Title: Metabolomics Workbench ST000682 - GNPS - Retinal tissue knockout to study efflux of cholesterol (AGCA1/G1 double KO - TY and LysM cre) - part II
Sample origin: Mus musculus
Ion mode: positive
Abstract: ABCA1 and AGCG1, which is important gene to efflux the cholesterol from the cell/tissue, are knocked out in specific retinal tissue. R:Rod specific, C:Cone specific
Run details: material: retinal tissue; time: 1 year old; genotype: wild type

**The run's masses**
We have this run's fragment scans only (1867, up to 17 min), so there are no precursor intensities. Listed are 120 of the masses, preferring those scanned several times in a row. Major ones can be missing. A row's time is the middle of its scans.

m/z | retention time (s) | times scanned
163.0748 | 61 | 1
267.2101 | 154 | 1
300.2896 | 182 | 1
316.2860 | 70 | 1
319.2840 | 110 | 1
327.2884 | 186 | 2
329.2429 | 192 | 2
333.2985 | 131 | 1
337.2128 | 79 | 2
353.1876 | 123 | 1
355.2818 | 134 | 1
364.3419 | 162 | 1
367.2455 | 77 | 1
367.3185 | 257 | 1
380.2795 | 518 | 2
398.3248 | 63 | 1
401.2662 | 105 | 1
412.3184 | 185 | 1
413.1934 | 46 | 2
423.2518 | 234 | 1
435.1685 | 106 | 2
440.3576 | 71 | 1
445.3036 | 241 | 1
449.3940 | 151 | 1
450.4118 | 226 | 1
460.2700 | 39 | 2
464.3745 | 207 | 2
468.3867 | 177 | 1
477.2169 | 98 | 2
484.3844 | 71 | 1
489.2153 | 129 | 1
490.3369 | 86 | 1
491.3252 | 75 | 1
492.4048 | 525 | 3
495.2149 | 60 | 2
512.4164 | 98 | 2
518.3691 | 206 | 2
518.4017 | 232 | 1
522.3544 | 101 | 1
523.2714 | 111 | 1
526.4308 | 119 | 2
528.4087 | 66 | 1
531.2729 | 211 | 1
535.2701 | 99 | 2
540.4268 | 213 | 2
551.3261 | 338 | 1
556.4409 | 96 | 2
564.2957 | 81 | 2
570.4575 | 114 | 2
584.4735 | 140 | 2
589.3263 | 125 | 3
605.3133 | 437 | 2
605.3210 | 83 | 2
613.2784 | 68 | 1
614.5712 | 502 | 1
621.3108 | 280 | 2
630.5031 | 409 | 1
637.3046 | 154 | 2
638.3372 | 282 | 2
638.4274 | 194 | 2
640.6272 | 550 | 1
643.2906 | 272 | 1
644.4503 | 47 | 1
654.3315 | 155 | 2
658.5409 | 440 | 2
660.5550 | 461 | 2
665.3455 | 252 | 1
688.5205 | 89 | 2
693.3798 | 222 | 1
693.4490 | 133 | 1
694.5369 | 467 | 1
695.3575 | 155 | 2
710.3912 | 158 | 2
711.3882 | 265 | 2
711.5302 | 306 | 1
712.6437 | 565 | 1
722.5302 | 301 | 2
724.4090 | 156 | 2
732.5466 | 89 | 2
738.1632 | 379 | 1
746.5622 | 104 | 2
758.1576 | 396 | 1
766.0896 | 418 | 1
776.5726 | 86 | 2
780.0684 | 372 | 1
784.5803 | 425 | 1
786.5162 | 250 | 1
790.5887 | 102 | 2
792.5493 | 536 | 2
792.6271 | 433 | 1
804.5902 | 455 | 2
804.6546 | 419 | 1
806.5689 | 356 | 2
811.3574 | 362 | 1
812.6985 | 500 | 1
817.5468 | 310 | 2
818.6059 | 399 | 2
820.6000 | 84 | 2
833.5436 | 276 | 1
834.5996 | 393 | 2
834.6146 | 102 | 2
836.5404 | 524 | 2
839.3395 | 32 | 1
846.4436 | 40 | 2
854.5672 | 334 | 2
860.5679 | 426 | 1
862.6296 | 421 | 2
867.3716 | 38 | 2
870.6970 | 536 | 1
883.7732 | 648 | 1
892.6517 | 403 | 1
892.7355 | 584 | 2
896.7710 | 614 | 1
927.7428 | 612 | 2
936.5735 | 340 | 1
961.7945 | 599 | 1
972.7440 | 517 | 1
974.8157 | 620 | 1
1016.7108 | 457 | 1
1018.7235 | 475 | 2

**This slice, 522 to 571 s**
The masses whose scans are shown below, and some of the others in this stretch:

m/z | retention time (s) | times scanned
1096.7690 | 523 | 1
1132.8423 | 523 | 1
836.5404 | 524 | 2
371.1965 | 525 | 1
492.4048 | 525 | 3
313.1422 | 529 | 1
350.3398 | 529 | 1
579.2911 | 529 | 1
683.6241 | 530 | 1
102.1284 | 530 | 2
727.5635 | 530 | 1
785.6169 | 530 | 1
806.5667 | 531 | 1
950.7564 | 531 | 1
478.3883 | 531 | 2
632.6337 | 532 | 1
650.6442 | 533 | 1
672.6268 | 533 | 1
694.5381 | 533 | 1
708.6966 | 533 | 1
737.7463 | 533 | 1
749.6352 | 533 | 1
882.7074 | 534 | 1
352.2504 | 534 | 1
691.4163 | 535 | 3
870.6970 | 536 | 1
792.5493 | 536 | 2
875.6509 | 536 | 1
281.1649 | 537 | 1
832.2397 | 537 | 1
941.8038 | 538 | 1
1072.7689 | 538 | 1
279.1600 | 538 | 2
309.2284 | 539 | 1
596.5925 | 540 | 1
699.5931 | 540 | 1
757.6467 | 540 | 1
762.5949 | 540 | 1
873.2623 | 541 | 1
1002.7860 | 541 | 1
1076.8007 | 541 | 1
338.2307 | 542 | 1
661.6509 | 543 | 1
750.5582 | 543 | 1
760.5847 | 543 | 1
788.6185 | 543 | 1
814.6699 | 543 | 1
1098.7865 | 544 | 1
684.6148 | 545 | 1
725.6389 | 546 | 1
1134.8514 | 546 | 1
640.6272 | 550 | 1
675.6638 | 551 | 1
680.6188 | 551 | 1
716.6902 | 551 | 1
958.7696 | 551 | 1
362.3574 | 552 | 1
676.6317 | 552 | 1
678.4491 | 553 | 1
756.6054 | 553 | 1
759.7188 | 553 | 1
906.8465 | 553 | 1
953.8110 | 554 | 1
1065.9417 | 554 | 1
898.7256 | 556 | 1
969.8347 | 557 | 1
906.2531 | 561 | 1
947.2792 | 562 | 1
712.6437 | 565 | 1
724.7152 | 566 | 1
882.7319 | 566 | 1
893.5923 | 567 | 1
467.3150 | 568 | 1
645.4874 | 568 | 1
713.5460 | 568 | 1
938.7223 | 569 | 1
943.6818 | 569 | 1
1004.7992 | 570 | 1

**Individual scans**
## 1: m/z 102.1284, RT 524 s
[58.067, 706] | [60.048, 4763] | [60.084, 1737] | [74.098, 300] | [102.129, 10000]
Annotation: Ion formula probably C6H16N+.

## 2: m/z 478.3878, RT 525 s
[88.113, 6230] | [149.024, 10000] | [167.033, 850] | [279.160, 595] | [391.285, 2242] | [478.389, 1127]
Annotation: Ion formula probably C29H52NO4+. Estimated probability 0.83.
Assigned peaks: 149.024: C8H5O3+; 167.033: C8H7O4+; 279.160: C16H23O4+ loss of C13H29N; 391.285: C24H39O4+ loss of C5H13N; 478.389: C29H52NO4+ precursor

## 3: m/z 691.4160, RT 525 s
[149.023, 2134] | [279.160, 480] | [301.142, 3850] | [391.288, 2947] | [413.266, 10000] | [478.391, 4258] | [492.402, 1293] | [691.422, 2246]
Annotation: Ion C40H60NaO8+, likely [M+Na]+ of C40H60O8; structure open. Estimated probability 0.81. Class: Benzene and substituted derivatives.
Assigned peaks: 149.023: C8H5O3+; 279.160: C16H23O4+; 413.266: C24H38NaO4+; 691.422: C40H60NaO8+ precursor

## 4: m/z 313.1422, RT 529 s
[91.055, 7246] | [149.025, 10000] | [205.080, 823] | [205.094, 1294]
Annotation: The ion is C19H21O4+. This scan alone may not settle the call. Much of the strong signal is not assigned to this ion.

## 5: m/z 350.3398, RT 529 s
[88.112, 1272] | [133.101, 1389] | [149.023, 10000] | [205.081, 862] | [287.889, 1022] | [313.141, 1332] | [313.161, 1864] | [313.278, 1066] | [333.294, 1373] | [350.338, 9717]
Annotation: Small ions: 133.101 C10H13+, 88.112 C5H14N+. No confident formula. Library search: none.

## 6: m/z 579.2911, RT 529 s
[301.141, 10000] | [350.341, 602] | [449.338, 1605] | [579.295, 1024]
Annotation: The ion is C32H44NaO8+. Estimated probability 0.94.
Assigned peaks: 301.141: C16H22NaO4+; 579.295: C32H44NaO8+ precursor

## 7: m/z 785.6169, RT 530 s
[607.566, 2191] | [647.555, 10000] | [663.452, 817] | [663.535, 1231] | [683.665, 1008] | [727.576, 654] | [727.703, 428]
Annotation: A weak lead: PC O-36:4, C44H82NO7P, [M+NH4]+. This scan alone may not settle the call. Estimated probability 0.69.
Assigned peaks: 727.576: C41H80N2O6P+ loss of C3H6O

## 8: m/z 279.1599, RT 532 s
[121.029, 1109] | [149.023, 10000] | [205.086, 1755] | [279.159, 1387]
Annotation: Ion C16H23O4+, likely [M+H]+ of C16H22O4; structure open. Estimated probability 0.95. Class: Benzene and substituted derivatives.
Assigned peaks: 121.029: C7H5O2+ loss of C9H18O2; 149.023: C8H5O3+ loss of C8H18O; 205.086: C12H13O3+ loss of C4H10O; 279.159: C16H23O4+ precursor

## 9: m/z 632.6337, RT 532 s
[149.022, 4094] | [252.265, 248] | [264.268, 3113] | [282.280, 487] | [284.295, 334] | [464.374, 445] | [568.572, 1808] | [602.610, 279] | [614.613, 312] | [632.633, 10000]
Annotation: Ion formula probably C42H82NO2+.

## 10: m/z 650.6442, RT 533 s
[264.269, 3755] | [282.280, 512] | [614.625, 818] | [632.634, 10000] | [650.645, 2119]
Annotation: ceramide; Cer 18:1;O2/24:0; C42H83NO3; [M+H]+. Double-bond positions are not determined.
Assigned peaks: 264.269: C18H34N+; 282.280: C18H36NO+; 614.625: C42H80NO+ loss of 2 H2O; 632.634: C42H82NO2+ loss of H2O; 650.645: C42H84NO3+ precursor

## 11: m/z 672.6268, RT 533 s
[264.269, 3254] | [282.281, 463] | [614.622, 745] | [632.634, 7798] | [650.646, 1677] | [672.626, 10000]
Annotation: Comes out with scan 10, and the two masses fit one molecule, C42H83NO3, as [M+H]+ there and [M+Na]+ here. The ion is then C42H83NNaO3+.
Assigned peaks: 264.269: C18H34N+; 282.281: C18H36NO+; 672.626: C42H83NNaO3+ precursor

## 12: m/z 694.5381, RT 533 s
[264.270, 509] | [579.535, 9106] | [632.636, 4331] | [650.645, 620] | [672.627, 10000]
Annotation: The ion is C37H77NO8P+. Much of the strong signal is not assigned to this ion.

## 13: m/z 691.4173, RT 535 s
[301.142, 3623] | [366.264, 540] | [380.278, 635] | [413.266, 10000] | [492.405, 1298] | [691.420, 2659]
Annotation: The ion is C40H60NaO8+. Estimated probability 0.97.
Assigned peaks: 301.142: C16H22NaO4+; 413.266: C24H38NaO4+; 691.420: C40H60NaO8+ precursor

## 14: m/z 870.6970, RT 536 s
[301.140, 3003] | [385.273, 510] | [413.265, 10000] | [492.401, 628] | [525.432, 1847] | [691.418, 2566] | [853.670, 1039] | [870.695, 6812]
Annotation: A weak lead: PC 42:2, C50H96NO8P, [M+H]+. This scan alone may not settle the call. Estimated probability 0.69.
Assigned peaks: 301.140: C11H26O7P+; 413.265: C19H42O7P+; 853.670: C50H94O8P+ loss of NH3; 870.695: C50H97NO8P+ precursor

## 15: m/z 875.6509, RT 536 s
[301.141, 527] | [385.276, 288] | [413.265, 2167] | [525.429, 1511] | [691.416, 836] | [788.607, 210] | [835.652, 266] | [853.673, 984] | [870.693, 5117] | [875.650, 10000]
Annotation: Ion formula probably C50H93NaO8P+. Another ion of the same compound would help confirm this.

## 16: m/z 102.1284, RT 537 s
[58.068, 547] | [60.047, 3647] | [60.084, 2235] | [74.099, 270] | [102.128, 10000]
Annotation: Ion formula probably C6H16N+.

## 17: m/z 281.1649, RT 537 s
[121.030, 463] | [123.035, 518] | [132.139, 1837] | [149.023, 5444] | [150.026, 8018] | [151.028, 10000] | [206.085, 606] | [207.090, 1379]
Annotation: Ion formula probably C16H23O4+. The selected precursor is its M+2 isotope peak.

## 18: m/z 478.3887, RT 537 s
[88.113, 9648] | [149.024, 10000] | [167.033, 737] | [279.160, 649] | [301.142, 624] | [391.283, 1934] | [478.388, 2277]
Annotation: Ion formula probably C29H52NO4+. Estimated probability 0.83.
Assigned peaks: 88.113: C5H14N+; 149.024: C8H5O3+; 279.160: C16H23O4+ loss of C13H29N; 391.283: C24H39O4+ loss of C5H13N; 478.388: C29H52NO4+ precursor

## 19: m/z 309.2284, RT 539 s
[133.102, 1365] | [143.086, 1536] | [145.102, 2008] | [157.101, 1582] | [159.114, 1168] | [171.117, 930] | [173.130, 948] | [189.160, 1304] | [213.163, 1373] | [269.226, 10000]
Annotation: Small ions: 171.117 C13H15+, 157.101 C12H13+. No confident formula. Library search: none.

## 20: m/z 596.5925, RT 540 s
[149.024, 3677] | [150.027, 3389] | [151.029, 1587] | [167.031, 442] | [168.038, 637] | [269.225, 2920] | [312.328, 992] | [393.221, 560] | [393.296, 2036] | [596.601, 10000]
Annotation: No confident formula. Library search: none.

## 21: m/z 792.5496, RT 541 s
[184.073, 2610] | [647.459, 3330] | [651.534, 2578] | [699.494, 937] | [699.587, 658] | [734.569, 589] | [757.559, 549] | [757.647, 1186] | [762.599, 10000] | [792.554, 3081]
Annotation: Ion formula probably C45H79NO8P+. This scan alone may not settle the call.

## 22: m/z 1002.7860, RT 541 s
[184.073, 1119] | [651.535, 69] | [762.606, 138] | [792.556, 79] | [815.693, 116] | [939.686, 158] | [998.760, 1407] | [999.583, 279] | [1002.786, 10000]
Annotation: Ion formula probably C60H109NO8P+. This scan alone may not settle the call.

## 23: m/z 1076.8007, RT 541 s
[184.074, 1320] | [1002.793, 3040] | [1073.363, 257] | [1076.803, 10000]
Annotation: Ion formula probably C66H111NO8P+.

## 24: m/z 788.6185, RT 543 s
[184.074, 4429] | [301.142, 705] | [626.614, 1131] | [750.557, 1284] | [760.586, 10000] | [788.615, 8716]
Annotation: Ion C44H87NO8P+, likely [M+H]+ of C44H86NO8P; structure open. Estimated probability 0.93. Class: Glycerophospholipids.
Assigned peaks: 184.074: C5H15NO4P+; 760.586: C42H83NO8P+ loss of C2H4; 788.615: C44H87NO8P+ precursor

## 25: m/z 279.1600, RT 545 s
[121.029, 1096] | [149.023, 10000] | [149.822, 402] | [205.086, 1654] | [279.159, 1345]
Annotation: Ion C16H23O4+, likely [M+H]+ of C16H22O4; structure open. Estimated probability 0.76. Class: Benzene and substituted derivatives.
Assigned peaks: 121.029: C7H5O2+ loss of C9H18O2; 149.023: C8H5O3+ loss of C8H18O; 205.086: C12H13O3+ loss of C4H10O; 279.159: C16H23O4+ precursor

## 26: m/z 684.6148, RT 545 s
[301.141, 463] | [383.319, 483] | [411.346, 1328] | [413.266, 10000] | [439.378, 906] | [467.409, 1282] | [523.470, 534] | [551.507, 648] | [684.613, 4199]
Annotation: The ion is C41H82NO6+. Much of the strong signal is not assigned to this ion.

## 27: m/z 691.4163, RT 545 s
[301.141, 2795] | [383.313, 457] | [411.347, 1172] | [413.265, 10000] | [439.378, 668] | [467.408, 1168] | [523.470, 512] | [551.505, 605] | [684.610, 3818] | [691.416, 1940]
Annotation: Ion C40H60NaO8+, likely [M+Na]+ of C40H60O8; structure open. Estimated probability 0.73.
Chance of each structure for C40H60O8 [M+Na]+: CCC(C)C(=O)c1c(O)c(CC=C(C)C)c(O)c(C(CCCCC(C)C)c2c(O)c(CC=C(C)C)c(O)c(C(O)C(C)CC)c2O)c1O (in silico), p=15%; not listed, p=85%
Assigned peaks: 301.141: C16H22NaO4+; 383.313: C21H44NaO4+; 413.265: C24H38NaO4+; 691.416: C40H60NaO8+ precursor

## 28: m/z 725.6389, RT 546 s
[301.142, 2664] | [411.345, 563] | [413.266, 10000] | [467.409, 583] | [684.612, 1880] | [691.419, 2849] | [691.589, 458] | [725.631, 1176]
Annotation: Ion formula probably C43H85N2O6+. Another ion of the same compound would help confirm this. Much of the strong signal is not assigned to this ion.

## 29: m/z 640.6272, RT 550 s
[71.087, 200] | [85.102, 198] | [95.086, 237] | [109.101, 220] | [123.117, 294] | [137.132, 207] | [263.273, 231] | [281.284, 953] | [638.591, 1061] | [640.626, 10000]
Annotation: Small ions: 137.132 C10H17+, 123.117 C9H15+, 109.101 C8H13+, 95.086 C7H11+, 85.102 C6H13+. No confident formula. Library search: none.

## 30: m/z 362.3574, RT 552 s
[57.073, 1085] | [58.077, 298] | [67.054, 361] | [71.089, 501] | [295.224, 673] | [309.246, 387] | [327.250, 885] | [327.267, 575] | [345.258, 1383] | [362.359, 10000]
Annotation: Small ions: 67.054 C5H7+. No confident formula. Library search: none.

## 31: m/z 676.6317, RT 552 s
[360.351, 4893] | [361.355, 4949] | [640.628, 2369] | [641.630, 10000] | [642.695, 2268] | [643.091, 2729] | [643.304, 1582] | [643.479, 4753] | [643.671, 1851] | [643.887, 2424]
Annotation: Likely inorganic or metal-containing ion. This scan alone may not settle the call. Estimated probability 0.53.

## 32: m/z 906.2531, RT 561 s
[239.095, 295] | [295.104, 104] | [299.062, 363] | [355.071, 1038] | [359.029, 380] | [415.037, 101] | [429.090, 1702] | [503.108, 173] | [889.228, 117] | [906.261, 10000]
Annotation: Likely siloxane background ion. Estimated probability 0.95.

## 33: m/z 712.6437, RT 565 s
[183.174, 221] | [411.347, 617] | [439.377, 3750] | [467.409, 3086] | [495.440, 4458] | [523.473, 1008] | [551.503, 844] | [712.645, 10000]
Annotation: [M+NH4]+ of TG 40:0, C43H82O6 (rule-based lipid annotation). Sum composition; the individual chains are not resolved.
Assigned peaks: 183.174: C12H23O+; 411.347: C25H47O4+; 439.377: C27H51O4+; 467.409: C29H55O4+; 495.440: C31H59O4+; 523.473: C33H63O4+ loss of C10H23NO2; 551.503: C35H67O4+ loss of C8H19NO2; 712.645: C43H86NO6+ precursor

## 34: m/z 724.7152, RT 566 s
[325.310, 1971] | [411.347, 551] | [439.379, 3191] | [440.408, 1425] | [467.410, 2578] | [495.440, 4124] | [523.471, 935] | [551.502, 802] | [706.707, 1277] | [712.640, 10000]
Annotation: Ion formula probably C46H94NO4+.

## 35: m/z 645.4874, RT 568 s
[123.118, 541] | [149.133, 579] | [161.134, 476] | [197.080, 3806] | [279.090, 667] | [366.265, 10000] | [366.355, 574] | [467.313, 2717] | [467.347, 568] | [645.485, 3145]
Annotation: Small ions: 149.133 C11H17+, 123.118 C9H15+. No confident formula. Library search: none.

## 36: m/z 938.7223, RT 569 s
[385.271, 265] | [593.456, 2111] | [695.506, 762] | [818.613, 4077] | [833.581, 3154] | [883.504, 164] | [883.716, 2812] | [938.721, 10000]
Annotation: Level 3: TG 58:13 | C61H92O6 | [M+NH4]+. Sum composition; the individual chains are not resolved.
Assigned peaks: 593.456: C39H61O4+; 695.506: C47H67O4+; 883.716: C59H95O5+ loss of C2HNO; 938.721: C61H96NO6+ precursor

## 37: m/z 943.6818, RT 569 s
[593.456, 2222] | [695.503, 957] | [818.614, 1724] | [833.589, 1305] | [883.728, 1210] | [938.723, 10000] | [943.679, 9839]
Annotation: Comes out with scan 36, and together they fit one molecule, C61H92O6, as [M+NH4]+ there and [M+Na]+ here. That would make the ion C61H92NaO6+.

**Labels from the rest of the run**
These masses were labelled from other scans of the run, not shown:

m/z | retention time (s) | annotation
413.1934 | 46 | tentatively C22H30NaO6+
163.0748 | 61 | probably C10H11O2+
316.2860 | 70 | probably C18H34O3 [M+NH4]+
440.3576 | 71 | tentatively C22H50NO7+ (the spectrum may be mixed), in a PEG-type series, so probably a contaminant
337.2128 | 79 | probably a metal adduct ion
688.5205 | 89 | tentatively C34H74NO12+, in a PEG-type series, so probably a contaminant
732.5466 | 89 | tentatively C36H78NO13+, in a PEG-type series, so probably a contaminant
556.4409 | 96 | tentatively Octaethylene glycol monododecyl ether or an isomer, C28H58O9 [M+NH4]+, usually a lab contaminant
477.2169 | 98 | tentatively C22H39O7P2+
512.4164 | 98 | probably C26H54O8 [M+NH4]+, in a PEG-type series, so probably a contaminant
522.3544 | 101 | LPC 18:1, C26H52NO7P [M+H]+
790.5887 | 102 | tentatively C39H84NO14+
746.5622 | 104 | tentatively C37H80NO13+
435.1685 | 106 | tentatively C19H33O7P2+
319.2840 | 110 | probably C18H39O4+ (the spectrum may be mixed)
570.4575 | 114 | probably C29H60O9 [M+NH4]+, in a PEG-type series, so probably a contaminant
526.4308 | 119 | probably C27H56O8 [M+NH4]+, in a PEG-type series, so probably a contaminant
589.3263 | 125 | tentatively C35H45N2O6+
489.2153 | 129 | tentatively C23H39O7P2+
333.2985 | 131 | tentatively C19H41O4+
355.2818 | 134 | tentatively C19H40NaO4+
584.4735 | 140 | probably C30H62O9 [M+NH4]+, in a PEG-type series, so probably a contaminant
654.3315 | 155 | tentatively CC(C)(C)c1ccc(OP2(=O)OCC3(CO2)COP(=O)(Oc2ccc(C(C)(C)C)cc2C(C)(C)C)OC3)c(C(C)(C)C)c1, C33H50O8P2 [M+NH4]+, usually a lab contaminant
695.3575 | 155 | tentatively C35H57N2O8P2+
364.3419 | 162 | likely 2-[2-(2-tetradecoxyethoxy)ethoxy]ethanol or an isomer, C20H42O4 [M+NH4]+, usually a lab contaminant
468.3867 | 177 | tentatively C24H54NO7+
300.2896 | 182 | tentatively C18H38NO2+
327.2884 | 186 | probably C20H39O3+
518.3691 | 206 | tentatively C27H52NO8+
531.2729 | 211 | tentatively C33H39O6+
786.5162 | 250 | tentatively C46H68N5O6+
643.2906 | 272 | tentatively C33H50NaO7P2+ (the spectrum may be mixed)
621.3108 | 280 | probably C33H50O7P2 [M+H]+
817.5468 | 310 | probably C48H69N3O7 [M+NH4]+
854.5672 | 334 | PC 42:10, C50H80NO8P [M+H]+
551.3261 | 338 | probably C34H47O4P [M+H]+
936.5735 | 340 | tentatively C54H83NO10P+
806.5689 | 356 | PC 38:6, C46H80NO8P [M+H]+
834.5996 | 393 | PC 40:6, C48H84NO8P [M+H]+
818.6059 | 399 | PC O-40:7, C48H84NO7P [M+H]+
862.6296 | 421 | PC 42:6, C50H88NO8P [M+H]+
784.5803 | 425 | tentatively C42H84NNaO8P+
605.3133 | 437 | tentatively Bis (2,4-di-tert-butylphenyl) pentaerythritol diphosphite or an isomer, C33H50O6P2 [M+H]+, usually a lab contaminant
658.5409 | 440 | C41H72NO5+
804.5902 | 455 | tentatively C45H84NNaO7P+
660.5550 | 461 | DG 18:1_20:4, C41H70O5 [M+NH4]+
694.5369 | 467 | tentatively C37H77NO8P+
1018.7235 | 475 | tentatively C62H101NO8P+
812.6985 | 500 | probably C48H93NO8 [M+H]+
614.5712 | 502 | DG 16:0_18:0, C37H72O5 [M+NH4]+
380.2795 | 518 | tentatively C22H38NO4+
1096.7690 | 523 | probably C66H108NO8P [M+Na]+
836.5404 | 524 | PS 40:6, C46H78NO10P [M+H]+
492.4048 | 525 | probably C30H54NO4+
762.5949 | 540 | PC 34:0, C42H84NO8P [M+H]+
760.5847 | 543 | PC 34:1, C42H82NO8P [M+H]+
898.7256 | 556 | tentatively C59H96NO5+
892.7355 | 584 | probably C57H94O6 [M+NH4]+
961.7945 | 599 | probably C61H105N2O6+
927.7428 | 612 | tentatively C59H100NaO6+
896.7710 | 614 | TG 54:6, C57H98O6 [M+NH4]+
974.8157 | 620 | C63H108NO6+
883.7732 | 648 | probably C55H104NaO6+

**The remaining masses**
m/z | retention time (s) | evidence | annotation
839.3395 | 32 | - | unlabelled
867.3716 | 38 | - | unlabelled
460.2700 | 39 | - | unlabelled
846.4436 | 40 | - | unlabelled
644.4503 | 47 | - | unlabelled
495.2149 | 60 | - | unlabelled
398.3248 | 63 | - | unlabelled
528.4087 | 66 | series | probably a PEG-type polymer or detergent, in a series with steps of C2H4O
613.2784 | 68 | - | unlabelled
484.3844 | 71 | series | probably a PEG-type polymer or detergent, in a series with steps of C2H4O
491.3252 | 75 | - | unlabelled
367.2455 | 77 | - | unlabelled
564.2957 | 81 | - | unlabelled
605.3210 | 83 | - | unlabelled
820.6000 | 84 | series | probably a PEG-type polymer or detergent, in a series with steps of C2H4O
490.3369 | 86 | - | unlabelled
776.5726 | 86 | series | probably a PEG-type polymer or detergent, in a series with steps of C2H4O
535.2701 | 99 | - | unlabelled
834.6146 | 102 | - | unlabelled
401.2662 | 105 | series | probably a PEG-type polymer or detergent, in a series with steps of C2H4O
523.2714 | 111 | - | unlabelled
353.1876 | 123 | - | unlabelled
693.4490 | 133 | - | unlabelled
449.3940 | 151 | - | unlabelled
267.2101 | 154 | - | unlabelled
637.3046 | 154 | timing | probably [M+H]+ of the molecule that gives 654.3315 (C33H50O8P2), usually a lab contaminant
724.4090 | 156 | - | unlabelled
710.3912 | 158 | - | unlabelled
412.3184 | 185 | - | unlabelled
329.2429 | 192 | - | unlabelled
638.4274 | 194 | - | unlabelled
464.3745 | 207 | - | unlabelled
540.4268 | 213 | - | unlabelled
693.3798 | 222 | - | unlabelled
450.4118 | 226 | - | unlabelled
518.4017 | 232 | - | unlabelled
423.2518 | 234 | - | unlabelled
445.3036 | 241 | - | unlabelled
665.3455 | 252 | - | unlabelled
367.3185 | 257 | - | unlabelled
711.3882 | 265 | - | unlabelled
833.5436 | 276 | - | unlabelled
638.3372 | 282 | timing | probably [M+NH4]+ of the molecule that gives 621.3108 (C33H50O7P2)
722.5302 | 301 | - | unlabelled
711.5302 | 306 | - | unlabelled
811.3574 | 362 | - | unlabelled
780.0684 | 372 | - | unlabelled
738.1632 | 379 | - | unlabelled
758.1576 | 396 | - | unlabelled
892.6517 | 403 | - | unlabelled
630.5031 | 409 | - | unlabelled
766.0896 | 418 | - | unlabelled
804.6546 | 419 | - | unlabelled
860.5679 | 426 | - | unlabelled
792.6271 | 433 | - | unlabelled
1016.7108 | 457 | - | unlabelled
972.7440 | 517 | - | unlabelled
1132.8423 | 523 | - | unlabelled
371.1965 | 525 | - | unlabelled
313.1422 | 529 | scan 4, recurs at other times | probably C19H21O4+ (the spectrum may be mixed) (perhaps background, or a peak's tail)
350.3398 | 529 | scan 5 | unlabelled
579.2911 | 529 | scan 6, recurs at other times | C32H44NaO8+ (perhaps background, or a peak's tail)
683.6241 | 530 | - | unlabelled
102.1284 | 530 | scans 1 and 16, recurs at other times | tentatively C6H16N+ (perhaps background, or a peak's tail)
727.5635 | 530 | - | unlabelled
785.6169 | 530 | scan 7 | tentatively PC O-36:4, C44H82NO7P [M+NH4]+
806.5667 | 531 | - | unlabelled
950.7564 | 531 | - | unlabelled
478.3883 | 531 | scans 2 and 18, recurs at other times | tentatively C29H52NO4+ (perhaps background, or a peak's tail)
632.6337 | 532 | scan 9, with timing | probably [M+H-H2O]+ of the molecule that gives 650.6442 (Cer 18:1;O2/24:0)
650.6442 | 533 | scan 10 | Cer 18:1;O2/24:0, C42H83NO3 [M+H]+
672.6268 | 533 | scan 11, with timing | probably [M+Na]+ of the molecule that gives 650.6442 (Cer 18:1;O2/24:0)
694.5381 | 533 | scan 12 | probably C37H77NO8P+ (the spectrum may be mixed)
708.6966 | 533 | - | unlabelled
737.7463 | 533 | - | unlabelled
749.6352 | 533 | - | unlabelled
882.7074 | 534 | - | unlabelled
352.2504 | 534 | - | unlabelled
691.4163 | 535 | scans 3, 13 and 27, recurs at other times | probably C40H60O8 [M+Na]+ (perhaps background, or a peak's tail)
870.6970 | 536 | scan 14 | tentatively PC 42:2, C50H96NO8P [M+H]+
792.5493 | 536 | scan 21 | tentatively C45H79NO8P+
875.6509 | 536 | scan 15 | tentatively C50H93NaO8P+
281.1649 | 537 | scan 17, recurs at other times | perhaps an isotope peak of C16H23O4+ (perhaps background, or a peak's tail)
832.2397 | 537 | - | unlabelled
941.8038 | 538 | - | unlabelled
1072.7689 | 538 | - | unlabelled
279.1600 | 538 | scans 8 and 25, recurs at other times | probably C16H22O4 [M+H]+ (perhaps background, or a peak's tail)
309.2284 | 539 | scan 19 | unlabelled
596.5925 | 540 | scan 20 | unlabelled
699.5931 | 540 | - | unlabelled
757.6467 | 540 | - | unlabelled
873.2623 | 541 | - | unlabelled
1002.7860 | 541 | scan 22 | tentatively C60H109NO8P+
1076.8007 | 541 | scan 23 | tentatively C66H111NO8P+
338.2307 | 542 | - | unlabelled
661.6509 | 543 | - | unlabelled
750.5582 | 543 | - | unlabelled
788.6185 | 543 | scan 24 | probably C44H86NO8P [M+H]+
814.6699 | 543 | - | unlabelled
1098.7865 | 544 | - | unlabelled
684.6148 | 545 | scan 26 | probably C41H82NO6+ (the spectrum may be mixed)
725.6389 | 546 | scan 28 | tentatively C43H85N2O6+ (the spectrum may be mixed)
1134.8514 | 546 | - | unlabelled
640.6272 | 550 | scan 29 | unlabelled
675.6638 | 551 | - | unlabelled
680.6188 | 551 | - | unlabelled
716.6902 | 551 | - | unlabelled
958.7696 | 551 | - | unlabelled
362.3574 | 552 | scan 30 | unlabelled
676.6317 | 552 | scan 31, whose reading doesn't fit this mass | unlabelled
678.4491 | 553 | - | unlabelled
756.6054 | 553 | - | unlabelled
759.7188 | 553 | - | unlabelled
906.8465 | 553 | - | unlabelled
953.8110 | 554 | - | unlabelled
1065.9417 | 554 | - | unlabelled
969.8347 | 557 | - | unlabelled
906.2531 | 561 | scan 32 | probably a siloxane background ion
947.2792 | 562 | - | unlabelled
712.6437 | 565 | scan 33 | TG 40:0, C43H82O6 [M+NH4]+
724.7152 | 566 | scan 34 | tentatively C46H94NO4+
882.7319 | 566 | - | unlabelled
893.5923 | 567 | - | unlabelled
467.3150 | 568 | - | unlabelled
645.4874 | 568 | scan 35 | unlabelled
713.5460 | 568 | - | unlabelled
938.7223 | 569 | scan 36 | TG 58:13, C61H92O6 [M+NH4]+
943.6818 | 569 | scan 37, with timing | probably [M+Na]+ of the molecule that gives 938.7223 (TG 58:13)
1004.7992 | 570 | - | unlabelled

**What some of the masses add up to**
- At 155 s, 2 masses probably come from one molecule, tentatively CC(C)(C)c1ccc(OP2(=O)OCC3(CO2)COP(=O)(Oc2ccc(C(C)(C)C)cc2C(C)(C)C)OC3)c(C(C)(C)C)c1 (C33H50O8P2), usually a lab contaminant: 654.3315 [M+NH4]+ and 637.3046 [M+H]+.
- At 280 s, 2 masses probably come from one molecule, C33H50O7P2: 621.3108 [M+H]+ and 638.3372 [M+NH4]+.
- At 533 s, 3 masses probably come from one molecule, Cer 18:1;O2/24:0 (C42H83NO3): 650.6442 [M+H]+, 672.6268 [M+Na]+ and 632.6337 [M+H-H2O]+.
- At 569 s, 2 masses probably come from one molecule, TG 58:13 (C61H92O6): 938.7223 [M+NH4]+ and 943.6818 [M+Na]+.